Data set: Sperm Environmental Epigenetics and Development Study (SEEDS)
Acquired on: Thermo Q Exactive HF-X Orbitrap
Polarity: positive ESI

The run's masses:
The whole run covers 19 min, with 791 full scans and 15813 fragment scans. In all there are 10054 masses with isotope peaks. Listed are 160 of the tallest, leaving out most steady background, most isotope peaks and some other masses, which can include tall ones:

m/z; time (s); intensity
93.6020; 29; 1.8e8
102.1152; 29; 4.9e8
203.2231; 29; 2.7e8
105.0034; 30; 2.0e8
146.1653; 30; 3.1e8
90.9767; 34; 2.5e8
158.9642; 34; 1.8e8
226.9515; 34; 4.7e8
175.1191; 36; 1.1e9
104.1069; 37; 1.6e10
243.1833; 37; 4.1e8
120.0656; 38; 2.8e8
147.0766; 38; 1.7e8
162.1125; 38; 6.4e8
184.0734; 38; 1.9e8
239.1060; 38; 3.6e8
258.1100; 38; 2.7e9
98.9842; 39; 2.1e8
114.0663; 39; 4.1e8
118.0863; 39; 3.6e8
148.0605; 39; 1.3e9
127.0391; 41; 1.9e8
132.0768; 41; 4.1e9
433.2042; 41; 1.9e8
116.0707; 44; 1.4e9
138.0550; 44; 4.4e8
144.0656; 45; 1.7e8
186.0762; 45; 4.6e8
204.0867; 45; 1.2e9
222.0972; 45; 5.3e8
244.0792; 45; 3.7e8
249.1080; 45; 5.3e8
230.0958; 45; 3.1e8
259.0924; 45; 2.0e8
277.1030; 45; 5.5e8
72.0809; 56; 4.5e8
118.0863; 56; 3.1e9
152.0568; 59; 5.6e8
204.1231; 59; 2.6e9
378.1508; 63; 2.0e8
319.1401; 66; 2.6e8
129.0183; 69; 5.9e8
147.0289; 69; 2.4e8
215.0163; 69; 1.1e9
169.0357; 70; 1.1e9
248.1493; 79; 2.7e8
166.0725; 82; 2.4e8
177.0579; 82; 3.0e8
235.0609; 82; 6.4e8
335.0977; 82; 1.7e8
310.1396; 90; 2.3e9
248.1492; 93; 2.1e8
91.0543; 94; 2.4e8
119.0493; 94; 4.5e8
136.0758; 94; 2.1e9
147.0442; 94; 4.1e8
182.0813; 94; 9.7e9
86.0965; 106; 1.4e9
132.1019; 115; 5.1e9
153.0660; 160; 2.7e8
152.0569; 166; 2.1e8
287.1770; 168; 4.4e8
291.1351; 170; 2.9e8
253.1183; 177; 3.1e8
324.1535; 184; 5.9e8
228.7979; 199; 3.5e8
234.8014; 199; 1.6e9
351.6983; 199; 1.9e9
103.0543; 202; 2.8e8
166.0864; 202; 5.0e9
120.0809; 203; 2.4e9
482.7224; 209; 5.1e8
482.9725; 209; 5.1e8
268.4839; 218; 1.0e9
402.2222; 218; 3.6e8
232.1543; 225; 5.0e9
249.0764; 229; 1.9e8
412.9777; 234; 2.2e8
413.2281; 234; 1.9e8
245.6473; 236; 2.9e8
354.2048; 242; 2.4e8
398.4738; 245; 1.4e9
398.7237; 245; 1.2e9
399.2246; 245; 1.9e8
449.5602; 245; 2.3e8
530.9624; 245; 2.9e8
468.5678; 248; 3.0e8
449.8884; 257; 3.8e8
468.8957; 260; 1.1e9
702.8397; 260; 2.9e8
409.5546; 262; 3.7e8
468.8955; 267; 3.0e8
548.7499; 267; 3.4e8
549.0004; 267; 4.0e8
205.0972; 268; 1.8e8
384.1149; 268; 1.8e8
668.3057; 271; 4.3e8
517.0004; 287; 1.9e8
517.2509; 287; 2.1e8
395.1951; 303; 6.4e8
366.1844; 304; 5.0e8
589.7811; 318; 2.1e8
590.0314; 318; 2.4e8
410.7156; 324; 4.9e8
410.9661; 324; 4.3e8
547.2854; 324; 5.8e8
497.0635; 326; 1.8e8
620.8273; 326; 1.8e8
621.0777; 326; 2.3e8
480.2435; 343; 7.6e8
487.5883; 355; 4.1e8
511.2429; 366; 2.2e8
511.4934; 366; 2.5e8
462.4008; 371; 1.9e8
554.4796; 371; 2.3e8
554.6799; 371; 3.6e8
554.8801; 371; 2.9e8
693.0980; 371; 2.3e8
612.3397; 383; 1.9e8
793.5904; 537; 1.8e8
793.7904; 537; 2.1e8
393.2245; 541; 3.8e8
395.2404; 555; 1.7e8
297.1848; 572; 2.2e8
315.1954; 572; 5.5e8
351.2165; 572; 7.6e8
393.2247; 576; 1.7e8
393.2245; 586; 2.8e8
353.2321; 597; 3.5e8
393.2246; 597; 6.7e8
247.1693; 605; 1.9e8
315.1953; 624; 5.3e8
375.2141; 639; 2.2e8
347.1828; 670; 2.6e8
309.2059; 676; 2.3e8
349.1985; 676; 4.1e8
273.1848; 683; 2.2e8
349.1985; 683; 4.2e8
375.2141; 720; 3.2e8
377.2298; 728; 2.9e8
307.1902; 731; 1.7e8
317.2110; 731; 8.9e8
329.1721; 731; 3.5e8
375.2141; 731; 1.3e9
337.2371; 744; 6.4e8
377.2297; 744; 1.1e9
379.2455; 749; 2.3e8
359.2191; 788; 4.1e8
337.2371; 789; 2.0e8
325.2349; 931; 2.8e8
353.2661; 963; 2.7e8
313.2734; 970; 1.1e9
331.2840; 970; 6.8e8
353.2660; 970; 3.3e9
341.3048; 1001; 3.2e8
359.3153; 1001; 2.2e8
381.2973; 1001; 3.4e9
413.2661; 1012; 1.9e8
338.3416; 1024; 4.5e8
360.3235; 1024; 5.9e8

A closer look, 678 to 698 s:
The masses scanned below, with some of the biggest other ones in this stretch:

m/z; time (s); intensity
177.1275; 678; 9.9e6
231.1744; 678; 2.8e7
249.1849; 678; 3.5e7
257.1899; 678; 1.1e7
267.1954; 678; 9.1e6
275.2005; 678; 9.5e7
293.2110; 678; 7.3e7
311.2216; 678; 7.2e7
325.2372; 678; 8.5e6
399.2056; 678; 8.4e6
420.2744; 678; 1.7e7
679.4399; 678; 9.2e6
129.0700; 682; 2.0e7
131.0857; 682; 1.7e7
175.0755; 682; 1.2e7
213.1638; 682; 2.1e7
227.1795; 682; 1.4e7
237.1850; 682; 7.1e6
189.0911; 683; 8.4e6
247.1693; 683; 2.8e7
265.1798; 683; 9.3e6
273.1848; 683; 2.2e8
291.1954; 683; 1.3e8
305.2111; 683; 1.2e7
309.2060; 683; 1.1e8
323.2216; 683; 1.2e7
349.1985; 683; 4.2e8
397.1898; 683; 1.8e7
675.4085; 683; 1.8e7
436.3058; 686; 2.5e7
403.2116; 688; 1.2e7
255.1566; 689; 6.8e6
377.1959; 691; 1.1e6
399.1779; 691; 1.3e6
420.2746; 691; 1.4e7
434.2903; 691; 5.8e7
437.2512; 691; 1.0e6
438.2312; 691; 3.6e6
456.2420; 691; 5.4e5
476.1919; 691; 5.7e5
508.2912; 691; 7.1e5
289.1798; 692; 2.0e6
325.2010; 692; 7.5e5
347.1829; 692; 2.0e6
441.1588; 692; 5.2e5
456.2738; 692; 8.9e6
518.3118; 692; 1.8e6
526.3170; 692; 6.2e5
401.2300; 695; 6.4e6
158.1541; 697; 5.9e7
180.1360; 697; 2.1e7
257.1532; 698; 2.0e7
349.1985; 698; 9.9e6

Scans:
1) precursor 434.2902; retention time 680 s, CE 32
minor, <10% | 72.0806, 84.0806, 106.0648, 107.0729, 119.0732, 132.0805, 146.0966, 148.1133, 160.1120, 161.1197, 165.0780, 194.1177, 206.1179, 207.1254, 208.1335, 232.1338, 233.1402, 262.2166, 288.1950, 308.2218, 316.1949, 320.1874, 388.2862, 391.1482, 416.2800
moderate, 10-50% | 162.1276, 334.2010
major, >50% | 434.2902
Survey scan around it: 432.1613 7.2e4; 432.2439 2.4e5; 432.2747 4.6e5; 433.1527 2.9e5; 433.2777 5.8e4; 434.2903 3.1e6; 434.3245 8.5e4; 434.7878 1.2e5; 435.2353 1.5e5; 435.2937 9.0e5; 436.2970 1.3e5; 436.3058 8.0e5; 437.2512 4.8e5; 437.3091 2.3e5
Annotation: Ion formula C25H40NO5+; adduct and structure open. Confidence 0.98.
Assigned peaks: m/z 434.2902 C25H40NO5+ precursor | m/z 416.2800 C25H38NO4+ | m/z 388.2862 C24H38NO3+ | m/z 334.2010 C19H28NO4+ | m/z 308.2218 C18H30NO3+ | m/z 262.2166 C17H28NO+ | m/z 232.1338 C14H18NO2+ | m/z 208.1335 C12H18NO2+ | m/z 207.1254 C12H17NO2+• | m/z 206.1179 C12H16NO2+ | m/z 194.1177 C11H16NO2+ | m/z 162.1276 C11H16N+ | m/z 160.1120 C11H14N+ | m/z 146.0966 C10H12N+ | m/z 132.0805 C9H10N+ | m/z 107.0729 C7H9N+• | m/z 106.0648 C7H8N+ | m/z 84.0806 C5H10N+ | m/z 72.0806 C4H10N+

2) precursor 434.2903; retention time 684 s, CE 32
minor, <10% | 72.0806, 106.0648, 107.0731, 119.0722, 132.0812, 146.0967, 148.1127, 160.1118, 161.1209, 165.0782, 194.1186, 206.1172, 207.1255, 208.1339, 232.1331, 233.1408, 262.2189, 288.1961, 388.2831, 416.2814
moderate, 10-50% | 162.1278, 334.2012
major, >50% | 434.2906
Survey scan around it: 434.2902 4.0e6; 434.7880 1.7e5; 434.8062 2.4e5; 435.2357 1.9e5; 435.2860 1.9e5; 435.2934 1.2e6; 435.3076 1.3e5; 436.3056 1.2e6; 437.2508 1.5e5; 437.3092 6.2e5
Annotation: Ion formula C25H40NO5+; adduct and structure open. Confidence 0.98.
Assigned peaks: m/z 434.2906 C25H40NO5+ precursor | m/z 416.2814 C25H38NO4+ | m/z 334.2012 C19H28NO4+ | m/z 288.1961 C18H26NO2+ | m/z 232.1331 C14H18NO2+ | m/z 208.1339 C12H18NO2+ | m/z 207.1255 C12H17NO2+• | m/z 206.1172 C12H16NO2+ | m/z 194.1186 C11H16NO2+ | m/z 162.1278 C11H16N+ | m/z 160.1118 C11H14N+ | m/z 148.1127 C10H14N+ | m/z 146.0967 C10H12N+ | m/z 132.0812 C9H10N+ | m/z 107.0731 C7H9N+• | m/z 106.0648 C7H8N+ | m/z 72.0806 C4H10N+

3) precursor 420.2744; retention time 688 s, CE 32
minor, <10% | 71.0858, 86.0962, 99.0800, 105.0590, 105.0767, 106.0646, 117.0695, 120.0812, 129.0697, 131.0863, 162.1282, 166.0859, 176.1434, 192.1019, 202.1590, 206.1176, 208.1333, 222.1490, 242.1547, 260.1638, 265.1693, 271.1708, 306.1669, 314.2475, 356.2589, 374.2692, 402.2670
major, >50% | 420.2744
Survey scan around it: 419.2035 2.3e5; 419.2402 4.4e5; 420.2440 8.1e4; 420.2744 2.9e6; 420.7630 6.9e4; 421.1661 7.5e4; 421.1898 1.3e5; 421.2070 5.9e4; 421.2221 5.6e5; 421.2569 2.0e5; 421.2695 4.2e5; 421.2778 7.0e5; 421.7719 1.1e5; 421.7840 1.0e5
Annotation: Likely formula C24H37NO5 ([M+H]+, ion C24H38NO5+). Confidence 0.81.
Assigned peaks: m/z 420.2744 C24H38NO5+ precursor | m/z 374.2692 C23H36NO3+ | m/z 356.2589 C23H34NO2+ | m/z 314.2475 C21H32NO+ | m/z 260.1638 C16H22NO2+ | m/z 242.1547 C16H20NO+ | m/z 222.1490 C13H20NO2+ | m/z 208.1333 C12H18NO2+ | m/z 206.1176 C12H16NO2+ | m/z 202.1590 C14H20N+ | m/z 192.1019 C11H14NO2+ | m/z 176.1434 C12H18N+ | m/z 166.0859 C9H12NO2+ | m/z 162.1282 C11H16N+ | m/z 131.0863 C10H11+ | m/z 129.0697 C10H9+ | m/z 120.0812 C8H10N+ | m/z 117.0695 C9H9+ | m/z 106.0646 C7H8N+ | m/z 99.0800 C6H11O+ | m/z 86.0962 C5H12N+ | m/z 71.0858 C5H11+

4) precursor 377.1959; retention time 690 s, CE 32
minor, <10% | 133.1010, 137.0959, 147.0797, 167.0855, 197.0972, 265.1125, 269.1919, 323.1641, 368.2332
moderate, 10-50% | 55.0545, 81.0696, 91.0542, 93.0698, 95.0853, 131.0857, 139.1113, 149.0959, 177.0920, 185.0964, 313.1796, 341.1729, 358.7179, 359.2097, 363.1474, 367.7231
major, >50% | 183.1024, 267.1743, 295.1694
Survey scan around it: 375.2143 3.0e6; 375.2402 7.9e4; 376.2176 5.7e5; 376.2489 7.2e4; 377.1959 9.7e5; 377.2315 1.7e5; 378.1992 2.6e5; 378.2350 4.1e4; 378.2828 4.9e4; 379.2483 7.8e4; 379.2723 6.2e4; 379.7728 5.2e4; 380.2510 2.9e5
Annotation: Ion formula C21H29O6+; adduct and structure open. Confidence 0.91.
Assigned peaks: m/z 323.1641 C21H23O3+ | m/z 313.1796 C20H25O3+ | m/z 295.1694 C20H23O2+ | m/z 267.1743 C19H23O+ | m/z 197.0972 C14H13O+ | m/z 185.0964 C13H13O+ | m/z 183.1024 C10H15O3+ | m/z 177.0920 C11H13O2+ | m/z 167.0855 C13H11+ | m/z 149.0959 C10H13O+ | m/z 147.0797 C10H11O+ | m/z 139.1113 C9H15O+ | m/z 137.0959 C9H13O+ | m/z 133.1010 C10H13+ | m/z 131.0857 C10H11+ | m/z 95.0853 C7H11+ | m/z 93.0698 C7H9+ | m/z 91.0542 C7H7+ | m/z 81.0696 C6H9+ | m/z 55.0545 C4H7+

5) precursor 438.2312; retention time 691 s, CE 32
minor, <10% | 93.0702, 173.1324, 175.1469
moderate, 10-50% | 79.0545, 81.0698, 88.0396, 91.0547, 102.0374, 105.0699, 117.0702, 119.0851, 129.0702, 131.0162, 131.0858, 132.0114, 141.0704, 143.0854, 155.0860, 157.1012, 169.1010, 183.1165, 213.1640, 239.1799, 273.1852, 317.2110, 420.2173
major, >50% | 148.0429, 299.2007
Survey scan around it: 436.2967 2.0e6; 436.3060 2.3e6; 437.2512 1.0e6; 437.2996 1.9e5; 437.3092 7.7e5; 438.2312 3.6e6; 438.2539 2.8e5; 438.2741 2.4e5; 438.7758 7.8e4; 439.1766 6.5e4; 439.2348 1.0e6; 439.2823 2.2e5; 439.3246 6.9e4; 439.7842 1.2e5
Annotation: Likely formula C23H35NO5S ([M+H]+, ion C23H36NO5S+). Confidence 0.76.
Assigned peaks: m/z 317.2110 C20H29O3+ | m/z 299.2007 C20H27O2+ | m/z 273.1852 C18H25O2+ | m/z 239.1799 C18H23+ | m/z 213.1640 C16H21+ | m/z 183.1165 C14H15+ | m/z 173.1324 C13H17+ | m/z 169.1010 C13H13+ | m/z 157.1012 C12H13+ | m/z 155.0860 C12H11+ | m/z 148.0429 C5H10NO2S+ | m/z 143.0854 C11H11+ | m/z 141.0704 C11H9+ | m/z 132.0114 C4H6NO2S+ | m/z 131.0858 C10H11+ | m/z 131.0162 C5H7O2S+ | m/z 129.0702 C10H9+ | m/z 119.0851 C9H11+ | m/z 117.0702 C9H9+ | m/z 105.0699 C8H9+ | m/z 102.0374 C4H8NS+ | m/z 93.0702 C7H9+ | m/z 91.0547 C7H7+ | m/z 88.0396 C3H6NO2+ | m/z 81.0698 C6H9+ | m/z 79.0545 C6H7+

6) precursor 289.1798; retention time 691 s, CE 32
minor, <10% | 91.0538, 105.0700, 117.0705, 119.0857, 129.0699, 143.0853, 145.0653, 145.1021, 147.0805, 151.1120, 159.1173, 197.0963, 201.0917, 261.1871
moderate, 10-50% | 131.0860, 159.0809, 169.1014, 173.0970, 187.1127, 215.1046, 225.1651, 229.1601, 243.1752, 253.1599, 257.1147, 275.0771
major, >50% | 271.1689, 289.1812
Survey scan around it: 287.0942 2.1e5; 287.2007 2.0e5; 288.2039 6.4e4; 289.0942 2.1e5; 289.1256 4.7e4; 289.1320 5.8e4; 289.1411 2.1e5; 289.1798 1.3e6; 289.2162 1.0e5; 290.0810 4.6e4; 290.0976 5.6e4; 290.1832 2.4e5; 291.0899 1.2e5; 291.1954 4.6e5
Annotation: Ion formula C18H25O3+; adduct and structure open. Confidence 1.00.
Assigned peaks: m/z 289.1812 C18H25O3+ precursor | m/z 271.1689 C18H23O2+ | m/z 253.1599 C18H21O+ | m/z 243.1752 C17H23O+ | m/z 201.0917 C13H13O2+ | m/z 187.1127 C13H15O+ | m/z 173.0970 C12H13O+ | m/z 169.1014 C13H13+ | m/z 159.1173 C12H15+ | m/z 159.0809 C11H11O+ | m/z 151.1120 C10H15O+ | m/z 147.0805 C10H11O+ | m/z 145.1021 C11H13+ | m/z 145.0653 C10H9O+ | m/z 143.0853 C11H11+ | m/z 131.0860 C10H11+ | m/z 129.0699 C10H9+ | m/z 119.0857 C9H11+ | m/z 117.0705 C9H9+ | m/z 105.0700 C8H9+ | m/z 91.0538 C7H7+
Ranked candidates for C18H26O4 [M+H-H2O]+: CCC=CCC1=C(C=CC(O)CCCCC(=O)O)C(=O)CC1 0.07 | CCCCCC1C(=O)C=CC1C=CC(O)CC=CCC(=O)O (in silico) 0.07 | something else 0.86

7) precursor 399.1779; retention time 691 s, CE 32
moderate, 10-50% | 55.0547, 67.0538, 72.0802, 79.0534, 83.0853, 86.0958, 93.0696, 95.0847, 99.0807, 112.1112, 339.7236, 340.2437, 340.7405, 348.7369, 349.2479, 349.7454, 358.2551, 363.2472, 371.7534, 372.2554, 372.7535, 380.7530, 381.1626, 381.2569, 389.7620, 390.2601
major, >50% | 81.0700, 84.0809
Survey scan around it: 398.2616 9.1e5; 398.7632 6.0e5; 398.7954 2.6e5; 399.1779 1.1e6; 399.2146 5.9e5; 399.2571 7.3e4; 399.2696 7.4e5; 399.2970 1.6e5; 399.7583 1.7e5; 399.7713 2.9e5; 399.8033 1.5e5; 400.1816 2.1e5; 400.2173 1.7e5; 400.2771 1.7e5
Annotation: Fragments with one fitting formula: 99.0807 C6H11O+, 93.0696 C7H9+, 84.0809 C5H10N+, 83.0853 C6H11+, 81.0700 C6H9+, 67.0538 C5H7+, 55.0547 C4H7+. Possible markers: 84.0809 (lysine or pipecolate immonium). The spectrum may be mixed.

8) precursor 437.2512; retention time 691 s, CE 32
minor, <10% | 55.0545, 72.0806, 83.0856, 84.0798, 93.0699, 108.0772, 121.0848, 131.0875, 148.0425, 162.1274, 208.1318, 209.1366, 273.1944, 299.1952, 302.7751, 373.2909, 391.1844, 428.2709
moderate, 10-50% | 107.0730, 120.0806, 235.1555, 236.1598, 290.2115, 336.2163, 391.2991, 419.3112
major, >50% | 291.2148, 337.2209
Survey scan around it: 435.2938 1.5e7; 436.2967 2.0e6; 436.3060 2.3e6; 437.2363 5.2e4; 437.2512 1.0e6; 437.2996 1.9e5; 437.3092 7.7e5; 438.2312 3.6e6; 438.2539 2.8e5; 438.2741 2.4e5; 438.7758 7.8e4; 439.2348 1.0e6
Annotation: Fragments with one fitting formula: 162.1274 C11H16N+, 120.0806 C8H10N+, 93.0699 C7H9+, 83.0856 C6H11+, 72.0806 C4H10N+, 55.0545 C4H7+.

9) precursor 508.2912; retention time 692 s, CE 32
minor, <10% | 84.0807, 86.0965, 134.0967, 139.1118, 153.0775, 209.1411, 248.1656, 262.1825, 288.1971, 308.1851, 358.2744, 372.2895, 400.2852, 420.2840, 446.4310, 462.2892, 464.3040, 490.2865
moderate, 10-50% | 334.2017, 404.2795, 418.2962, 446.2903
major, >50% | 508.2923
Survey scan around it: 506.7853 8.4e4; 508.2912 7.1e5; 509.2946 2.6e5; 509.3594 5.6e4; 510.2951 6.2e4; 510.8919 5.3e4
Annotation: Best ion formula, uncertain: C27H42NO8+. Confidence 0.73.
Assigned peaks: m/z 508.2923 C27H42NO8+ precursor | m/z 446.2903 C26H40NO5+ | m/z 418.2962 C25H40NO4+ | m/z 404.2795 C24H38NO4+ | m/z 400.2852 C25H38NO3+ | m/z 372.2895 C24H38NO2+ | m/z 358.2744 C23H36NO2+ | m/z 334.2017 C19H28NO4+ | m/z 308.1851 C17H26NO4+ | m/z 288.1971 C18H26NO2+ | m/z 248.1656 C15H22NO2+ | m/z 139.1118 C9H15O+ | m/z 134.0967 C9H12N+ | m/z 86.0965 C5H12N+ | m/z 84.0807 C5H10N+

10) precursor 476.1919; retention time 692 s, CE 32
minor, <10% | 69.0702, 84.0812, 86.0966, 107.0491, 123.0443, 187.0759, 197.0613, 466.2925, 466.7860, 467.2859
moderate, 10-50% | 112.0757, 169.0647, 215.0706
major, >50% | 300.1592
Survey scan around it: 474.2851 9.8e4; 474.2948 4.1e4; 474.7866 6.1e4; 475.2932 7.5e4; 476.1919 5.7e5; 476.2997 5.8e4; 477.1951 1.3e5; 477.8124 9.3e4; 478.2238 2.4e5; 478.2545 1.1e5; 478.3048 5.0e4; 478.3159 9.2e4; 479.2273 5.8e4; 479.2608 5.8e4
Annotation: Likely formula C24H29NO9 ([M+H]+, ion C24H30NO9+). Confidence 0.82.
Assigned peaks: m/z 300.1592 C18H22NO3+ | m/z 215.0706 C13H11O3+ | m/z 187.0759 C12H11O2+ | m/z 169.0647 C12H9O+ | m/z 123.0443 C7H7O2+ | m/z 112.0757 C6H10NO+ | m/z 107.0491 C7H7O+ | m/z 86.0966 C5H12N+ | m/z 84.0812 C5H10N+ | m/z 69.0702 C5H9+

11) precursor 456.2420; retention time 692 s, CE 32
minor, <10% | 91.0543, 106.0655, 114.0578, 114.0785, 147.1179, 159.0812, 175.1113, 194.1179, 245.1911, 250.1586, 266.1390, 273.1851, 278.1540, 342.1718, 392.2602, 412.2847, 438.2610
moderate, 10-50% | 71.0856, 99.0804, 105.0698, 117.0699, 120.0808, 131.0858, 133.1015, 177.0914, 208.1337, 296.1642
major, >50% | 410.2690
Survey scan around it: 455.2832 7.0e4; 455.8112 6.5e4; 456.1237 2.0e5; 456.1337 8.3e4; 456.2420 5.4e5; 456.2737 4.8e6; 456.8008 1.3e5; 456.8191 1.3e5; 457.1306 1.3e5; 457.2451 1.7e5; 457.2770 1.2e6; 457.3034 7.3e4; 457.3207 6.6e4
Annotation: Best ion formula, uncertain: C23H38NO6S+. Another ion of the same compound would help confirm this. Confidence 0.56. The spectrum may be mixed.
Assigned peaks: m/z 273.1851 C18H25O2+ | m/z 266.1390 C14H20NO4+ | m/z 250.1586 C18H20N+ | m/z 245.1911 C17H25O+ | m/z 208.1337 C12H18NO2+ | m/z 194.1179 C11H16NO2+ | m/z 177.0914 C11H13O2+ | m/z 175.1113 C12H15O+ | m/z 159.0812 C11H11O+ | m/z 147.1179 C11H15+ | m/z 133.1015 C10H13+ | m/z 131.0858 C10H11+ | m/z 120.0808 C8H10N+ | m/z 117.0699 C9H9+ | m/z 106.0655 C7H8N+ | m/z 105.0698 C8H9+ | m/z 99.0804 C6H11O+ | m/z 91.0543 C7H7+ | m/z 71.0856 C5H11+

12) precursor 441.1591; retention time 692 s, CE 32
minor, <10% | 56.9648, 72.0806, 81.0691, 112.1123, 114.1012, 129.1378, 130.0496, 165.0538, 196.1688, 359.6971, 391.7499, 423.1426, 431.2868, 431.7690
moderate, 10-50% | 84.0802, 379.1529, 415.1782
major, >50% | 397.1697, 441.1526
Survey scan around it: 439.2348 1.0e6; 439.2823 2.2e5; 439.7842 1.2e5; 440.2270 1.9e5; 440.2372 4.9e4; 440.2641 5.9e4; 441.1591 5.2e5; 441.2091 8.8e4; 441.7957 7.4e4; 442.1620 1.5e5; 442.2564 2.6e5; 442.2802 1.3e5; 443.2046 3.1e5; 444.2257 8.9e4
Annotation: Mass differences fit CO2 to 397.1697. Fragments with one fitting formula: 130.0496 C5H8NO3+, 112.1123 C7H14N+, 72.0806 C4H10N+.

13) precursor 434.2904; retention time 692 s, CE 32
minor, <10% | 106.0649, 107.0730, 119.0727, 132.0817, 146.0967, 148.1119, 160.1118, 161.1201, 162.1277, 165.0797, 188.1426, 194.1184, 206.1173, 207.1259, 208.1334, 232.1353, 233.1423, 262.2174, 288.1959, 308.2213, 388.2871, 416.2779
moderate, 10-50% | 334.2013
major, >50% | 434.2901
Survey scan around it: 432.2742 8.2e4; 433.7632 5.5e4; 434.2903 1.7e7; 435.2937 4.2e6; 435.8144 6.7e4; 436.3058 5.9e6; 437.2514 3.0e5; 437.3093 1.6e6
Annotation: Ion formula C25H40NO5+; adduct and structure open. Confidence 0.98.
Assigned peaks: m/z 434.2901 C25H40NO5+ precursor | m/z 334.2013 C19H28NO4+ | m/z 308.2213 C18H30NO3+ | m/z 288.1959 C18H26NO2+ | m/z 262.2174 C17H28NO+ | m/z 208.1334 C12H18NO2+ | m/z 207.1259 C12H17NO2+• | m/z 206.1173 C12H16NO2+ | m/z 194.1184 C11H16NO2+ | m/z 188.1426 C13H18N+ | m/z 162.1277 C11H16N+ | m/z 160.1118 C11H14N+ | m/z 148.1119 C10H14N+ | m/z 146.0967 C10H12N+ | m/z 132.0817 C9H10N+ | m/z 107.0730 C7H9N+• | m/z 106.0649 C7H8N+

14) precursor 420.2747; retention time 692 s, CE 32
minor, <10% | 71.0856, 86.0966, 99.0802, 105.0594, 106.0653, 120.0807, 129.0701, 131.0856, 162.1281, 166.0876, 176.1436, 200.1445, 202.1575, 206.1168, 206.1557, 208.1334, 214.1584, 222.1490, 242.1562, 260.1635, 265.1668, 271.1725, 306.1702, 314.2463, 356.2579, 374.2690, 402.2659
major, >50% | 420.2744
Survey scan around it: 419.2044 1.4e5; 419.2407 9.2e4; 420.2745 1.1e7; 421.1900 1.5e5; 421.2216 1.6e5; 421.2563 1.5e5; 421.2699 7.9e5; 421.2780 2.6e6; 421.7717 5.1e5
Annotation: Likely formula C24H37NO5 ([M+H]+, ion C24H38NO5+). Confidence 0.80.
Assigned peaks: m/z 420.2744 C24H38NO5+ precursor | m/z 374.2690 C23H36NO3+ | m/z 356.2579 C23H34NO2+ | m/z 306.1702 C17H24NO4+ | m/z 222.1490 C13H20NO2+ | m/z 214.1584 C15H20N+ | m/z 208.1334 C12H18NO2+ | m/z 200.1445 C14H18N+ | m/z 176.1436 C12H18N+ | m/z 162.1281 C11H16N+ | m/z 131.0856 C10H11+ | m/z 129.0701 C10H9+ | m/z 120.0807 C8H10N+ | m/z 106.0653 C7H8N+ | m/z 99.0802 C6H11O+ | m/z 86.0966 C5H12N+ | m/z 71.0856 C5H11+

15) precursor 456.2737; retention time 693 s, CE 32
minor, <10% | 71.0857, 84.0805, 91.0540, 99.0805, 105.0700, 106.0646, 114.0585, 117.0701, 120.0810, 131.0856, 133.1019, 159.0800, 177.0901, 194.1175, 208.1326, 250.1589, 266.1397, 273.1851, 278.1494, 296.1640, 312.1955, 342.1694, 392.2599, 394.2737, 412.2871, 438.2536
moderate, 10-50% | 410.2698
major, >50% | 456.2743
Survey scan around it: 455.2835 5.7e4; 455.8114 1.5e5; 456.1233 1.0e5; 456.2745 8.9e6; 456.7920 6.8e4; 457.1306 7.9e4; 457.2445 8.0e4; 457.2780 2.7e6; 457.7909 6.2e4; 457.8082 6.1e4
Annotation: Likely formula C27H37NO5 ([M+H]+, ion C27H38NO5+). Confidence 0.84.
Assigned peaks: m/z 456.2743 C27H38NO5+ precursor | m/z 410.2698 C26H36NO3+ | m/z 394.2737 C26H36NO2+ | m/z 392.2599 C26H34NO2+ | m/z 342.1694 C20H24NO4+ | m/z 312.1955 C20H26NO2+ | m/z 296.1640 C19H22NO2+ | m/z 273.1851 C18H25O2+ | m/z 266.1397 C14H20NO4+ | m/z 250.1589 C18H20N+ | m/z 208.1326 C12H18NO2+ | m/z 194.1175 C11H16NO2+ | m/z 159.0800 C11H11O+ | m/z 133.1019 C10H13+ | m/z 131.0856 C10H11+ | m/z 120.0810 C8H10N+ | m/z 117.0701 C9H9+ | m/z 106.0646 C7H8N+ | m/z 105.0700 C8H9+ | m/z 99.0805 C6H11O+ | m/z 91.0540 C7H7+ | m/z 84.0805 C5H10N+ | m/z 71.0857 C5H11+

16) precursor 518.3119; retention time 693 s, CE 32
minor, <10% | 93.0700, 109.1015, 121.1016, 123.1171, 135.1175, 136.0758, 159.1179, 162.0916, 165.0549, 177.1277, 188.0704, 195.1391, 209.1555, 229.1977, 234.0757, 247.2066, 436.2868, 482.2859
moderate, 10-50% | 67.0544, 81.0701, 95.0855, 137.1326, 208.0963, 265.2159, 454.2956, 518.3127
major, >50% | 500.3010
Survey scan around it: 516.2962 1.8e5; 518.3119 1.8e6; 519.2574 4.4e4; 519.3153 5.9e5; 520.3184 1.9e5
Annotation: Best ion formula, uncertain: C29H44NO7+. Confidence 0.87.
Assigned peaks: m/z 518.3127 C29H44NO7+ precursor | m/z 500.3010 C29H42NO6+ | m/z 454.2956 C28H40NO4+ | m/z 265.2159 C17H29O2+ | m/z 247.2066 C17H27O+ | m/z 234.0757 C12H12NO4+ | m/z 208.0963 C11H14NO3+ | m/z 195.1391 C12H19O2+ | m/z 188.0704 C11H10NO2+ | m/z 177.1277 C12H17O+ | m/z 165.0549 C9H9O3+ | m/z 162.0916 C10H12NO+ | m/z 159.1179 C12H15+ | m/z 137.1326 C10H17+ | m/z 136.0758 C8H10NO+ | m/z 135.1175 C10H15+ | m/z 123.1171 C9H15+ | m/z 121.1016 C9H13+ | m/z 109.1015 C8H13+ | m/z 95.0855 C7H11+ | m/z 93.0700 C7H9+ | m/z 81.0701 C6H9+ | m/z 67.0544 C5H7+

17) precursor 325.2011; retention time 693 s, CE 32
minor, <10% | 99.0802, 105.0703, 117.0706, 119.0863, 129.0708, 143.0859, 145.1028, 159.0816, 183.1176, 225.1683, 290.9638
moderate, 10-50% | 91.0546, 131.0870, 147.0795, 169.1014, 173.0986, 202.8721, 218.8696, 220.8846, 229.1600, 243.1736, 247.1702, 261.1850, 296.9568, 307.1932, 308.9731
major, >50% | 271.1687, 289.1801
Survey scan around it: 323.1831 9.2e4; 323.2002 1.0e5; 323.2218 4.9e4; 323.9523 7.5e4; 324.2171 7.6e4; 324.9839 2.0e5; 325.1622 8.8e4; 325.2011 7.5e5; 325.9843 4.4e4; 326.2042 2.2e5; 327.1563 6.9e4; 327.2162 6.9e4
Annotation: Ion formula C18H29O5+; adduct and structure open. Confidence 0.90.
Assigned peaks: m/z 289.1801 C18H25O3+ | m/z 271.1687 C18H23O2+ | m/z 261.1850 C17H25O2+ | m/z 247.1702 C16H23O2+ | m/z 169.1014 C13H13+ | m/z 159.0816 C11H11O+ | m/z 143.0859 C11H11+ | m/z 129.0708 C10H9+ | m/z 119.0863 C9H11+ | m/z 117.0706 C9H9+ | m/z 105.0703 C8H9+ | m/z 99.0802 C6H11O+ | m/z 91.0546 C7H7+

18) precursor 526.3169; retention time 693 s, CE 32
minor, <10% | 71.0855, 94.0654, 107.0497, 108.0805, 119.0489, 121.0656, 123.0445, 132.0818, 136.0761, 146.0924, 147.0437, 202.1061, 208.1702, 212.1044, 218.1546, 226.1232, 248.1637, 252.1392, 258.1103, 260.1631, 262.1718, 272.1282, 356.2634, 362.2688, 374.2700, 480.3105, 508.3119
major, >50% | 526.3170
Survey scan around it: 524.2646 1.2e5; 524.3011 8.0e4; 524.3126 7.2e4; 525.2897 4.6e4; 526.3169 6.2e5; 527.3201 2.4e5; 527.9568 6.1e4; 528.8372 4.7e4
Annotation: Best ion formula, uncertain: C31H44NO6+. Confidence 0.66.
Assigned peaks: m/z 526.3170 C31H44NO6+ precursor | m/z 480.3105 C30H42NO4+ | m/z 374.2700 C23H36NO3+ | m/z 362.2688 C22H36NO3+ | m/z 272.1282 C16H18NO3+ | m/z 262.1718 C20H22+• | m/z 258.1103 C12H18O6+• | m/z 252.1392 C17H18NO+ | m/z 226.1232 C15H16NO+ | m/z 218.1546 C14H20NO+ | m/z 212.1044 C11H16O4+• | m/z 208.1702 C13H22NO+ | m/z 147.0437 C9H7O2+ | m/z 136.0761 C8H10NO+ | m/z 132.0818 C9H10N+ | m/z 123.0445 C7H7O2+ | m/z 121.0656 C8H9O+ | m/z 119.0489 C8H7O+ | m/z 108.0805 C7H10N+ | m/z 107.0497 C7H7O+ | m/z 94.0654 C6H8N+ | m/z 71.0855 C5H11+

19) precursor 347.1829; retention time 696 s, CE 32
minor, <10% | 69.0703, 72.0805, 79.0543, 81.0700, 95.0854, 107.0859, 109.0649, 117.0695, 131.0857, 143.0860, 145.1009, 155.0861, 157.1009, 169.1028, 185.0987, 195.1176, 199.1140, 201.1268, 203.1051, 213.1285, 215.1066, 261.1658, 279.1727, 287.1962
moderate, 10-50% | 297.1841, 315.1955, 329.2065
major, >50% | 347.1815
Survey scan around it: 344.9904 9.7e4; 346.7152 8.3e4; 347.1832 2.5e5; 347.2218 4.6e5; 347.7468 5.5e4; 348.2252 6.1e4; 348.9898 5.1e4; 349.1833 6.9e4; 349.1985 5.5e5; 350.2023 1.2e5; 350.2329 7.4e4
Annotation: Appears at about the same time as scan 17, and together they fit one molecule, C18H28O5, as [M+H]+ there and [M+Na]+ here. So this ion is probably C18H28NaO5+.

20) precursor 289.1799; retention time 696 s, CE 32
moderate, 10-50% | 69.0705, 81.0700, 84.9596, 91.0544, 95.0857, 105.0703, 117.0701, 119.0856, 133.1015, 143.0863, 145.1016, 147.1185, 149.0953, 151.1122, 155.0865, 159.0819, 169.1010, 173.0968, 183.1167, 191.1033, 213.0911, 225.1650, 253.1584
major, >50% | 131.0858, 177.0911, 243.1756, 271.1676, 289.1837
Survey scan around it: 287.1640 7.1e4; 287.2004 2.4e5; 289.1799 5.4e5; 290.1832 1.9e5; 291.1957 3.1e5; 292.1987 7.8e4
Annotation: Comes out with scan 17, and together they fit one molecule, C18H28O5, as [M+H]+ there and [M+H-2H2O]+ here. Without that clue: Mass differences fit 2 H2O to 253.1584, CH2O2 to 243.1756, CH2O2 + H2O to 225.1650. Fragments with one fitting formula: 169.1010 C13H13+, 151.1122 C10H15O+, 145.1016 C11H13+, 133.1015 C10H13+, 131.0858 C10H11+, 119.0856 C9H11+, 117.0701 C9H9+, 105.0703 C8H9+, 95.0857 C7H11+, 91.0544 C7H7+, 81.0700 C6H9+, 69.0705 C5H9+. Possible markers: 91.0544 (benzyl or tropylium).

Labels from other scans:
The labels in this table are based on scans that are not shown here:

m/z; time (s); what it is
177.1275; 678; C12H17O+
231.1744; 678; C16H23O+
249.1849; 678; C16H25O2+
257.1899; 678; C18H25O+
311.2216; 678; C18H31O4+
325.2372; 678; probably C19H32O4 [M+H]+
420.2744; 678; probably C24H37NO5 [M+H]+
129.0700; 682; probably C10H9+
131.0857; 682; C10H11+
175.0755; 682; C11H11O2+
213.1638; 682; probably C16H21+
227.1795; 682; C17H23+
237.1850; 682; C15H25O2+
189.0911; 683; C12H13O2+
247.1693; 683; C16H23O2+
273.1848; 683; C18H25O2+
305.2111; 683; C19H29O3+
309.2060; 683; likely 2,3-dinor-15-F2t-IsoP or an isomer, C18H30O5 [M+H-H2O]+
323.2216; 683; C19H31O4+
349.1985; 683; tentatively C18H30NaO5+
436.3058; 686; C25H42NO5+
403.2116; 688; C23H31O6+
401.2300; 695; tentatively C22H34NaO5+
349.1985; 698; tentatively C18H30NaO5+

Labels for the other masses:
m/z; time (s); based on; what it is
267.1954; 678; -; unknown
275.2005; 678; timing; probably [M+H-2H2O]+ of the molecule that gives 311.2216 (C18H30O4)
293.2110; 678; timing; probably [M+H-H2O]+ of the molecule that gives 311.2216 (C18H30O4)
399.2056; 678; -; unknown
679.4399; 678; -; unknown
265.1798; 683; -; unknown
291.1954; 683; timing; probably [M+H-2H2O]+ of the molecule that gives 309.2060 (likely 2,3-dinor-15-F2t-IsoP or an isomer)
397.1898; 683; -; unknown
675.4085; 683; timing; probably [2M+Na]+ of the molecule that gives 309.2060 (likely 2,3-dinor-15-F2t-IsoP or an isomer)
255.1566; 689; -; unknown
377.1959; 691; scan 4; C21H29O6+
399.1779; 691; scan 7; unknown
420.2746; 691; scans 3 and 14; probably C24H37NO5 [M+H]+
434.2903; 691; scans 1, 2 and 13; C25H40NO5+
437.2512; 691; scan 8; unknown
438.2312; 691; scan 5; probably C23H35NO5S [M+H]+
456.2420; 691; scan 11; tentatively C23H38NO6S+ (the spectrum may be mixed)
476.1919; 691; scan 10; probably C24H29NO9 [M+H]+
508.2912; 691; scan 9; tentatively C27H42NO8+
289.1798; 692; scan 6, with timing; probably [M+H-2H2O]+ of the molecule that gives 325.2010 (C18H28O5)
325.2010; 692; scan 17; C18H29O5+, which with 347.1829 and 289.1798 fits [M+H]+ of C18H28O5
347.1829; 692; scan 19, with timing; probably [M+Na]+ of the molecule that gives 325.2010 (C18H28O5)
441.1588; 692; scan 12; unknown
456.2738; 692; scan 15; probably C27H37NO5 [M+H]+
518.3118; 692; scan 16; tentatively C29H44NO7+
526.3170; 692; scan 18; tentatively C31H44NO6+
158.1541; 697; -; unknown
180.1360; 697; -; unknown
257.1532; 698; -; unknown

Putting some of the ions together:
- At 678 s, 3 masses probably come from one molecule, C18H30O4: 311.2216 [M+H]+, 293.2110 [M+H-H2O]+ and 275.2005 [M+H-2H2O]+.
- At 683 s, 3 masses probably come from one molecule, likely 2,3-dinor-15-F2t-IsoP or an isomer (C18H30O5): 309.2060 [M+H-H2O]+, 291.1954 [M+H-2H2O]+ and 675.4085 [2M+Na]+.
- At 692 s, 3 masses probably come from one molecule, C18H28O5: 325.2010 [M+H]+, 347.1829 [M+Na]+ and 289.1798 [M+H-2H2O]+.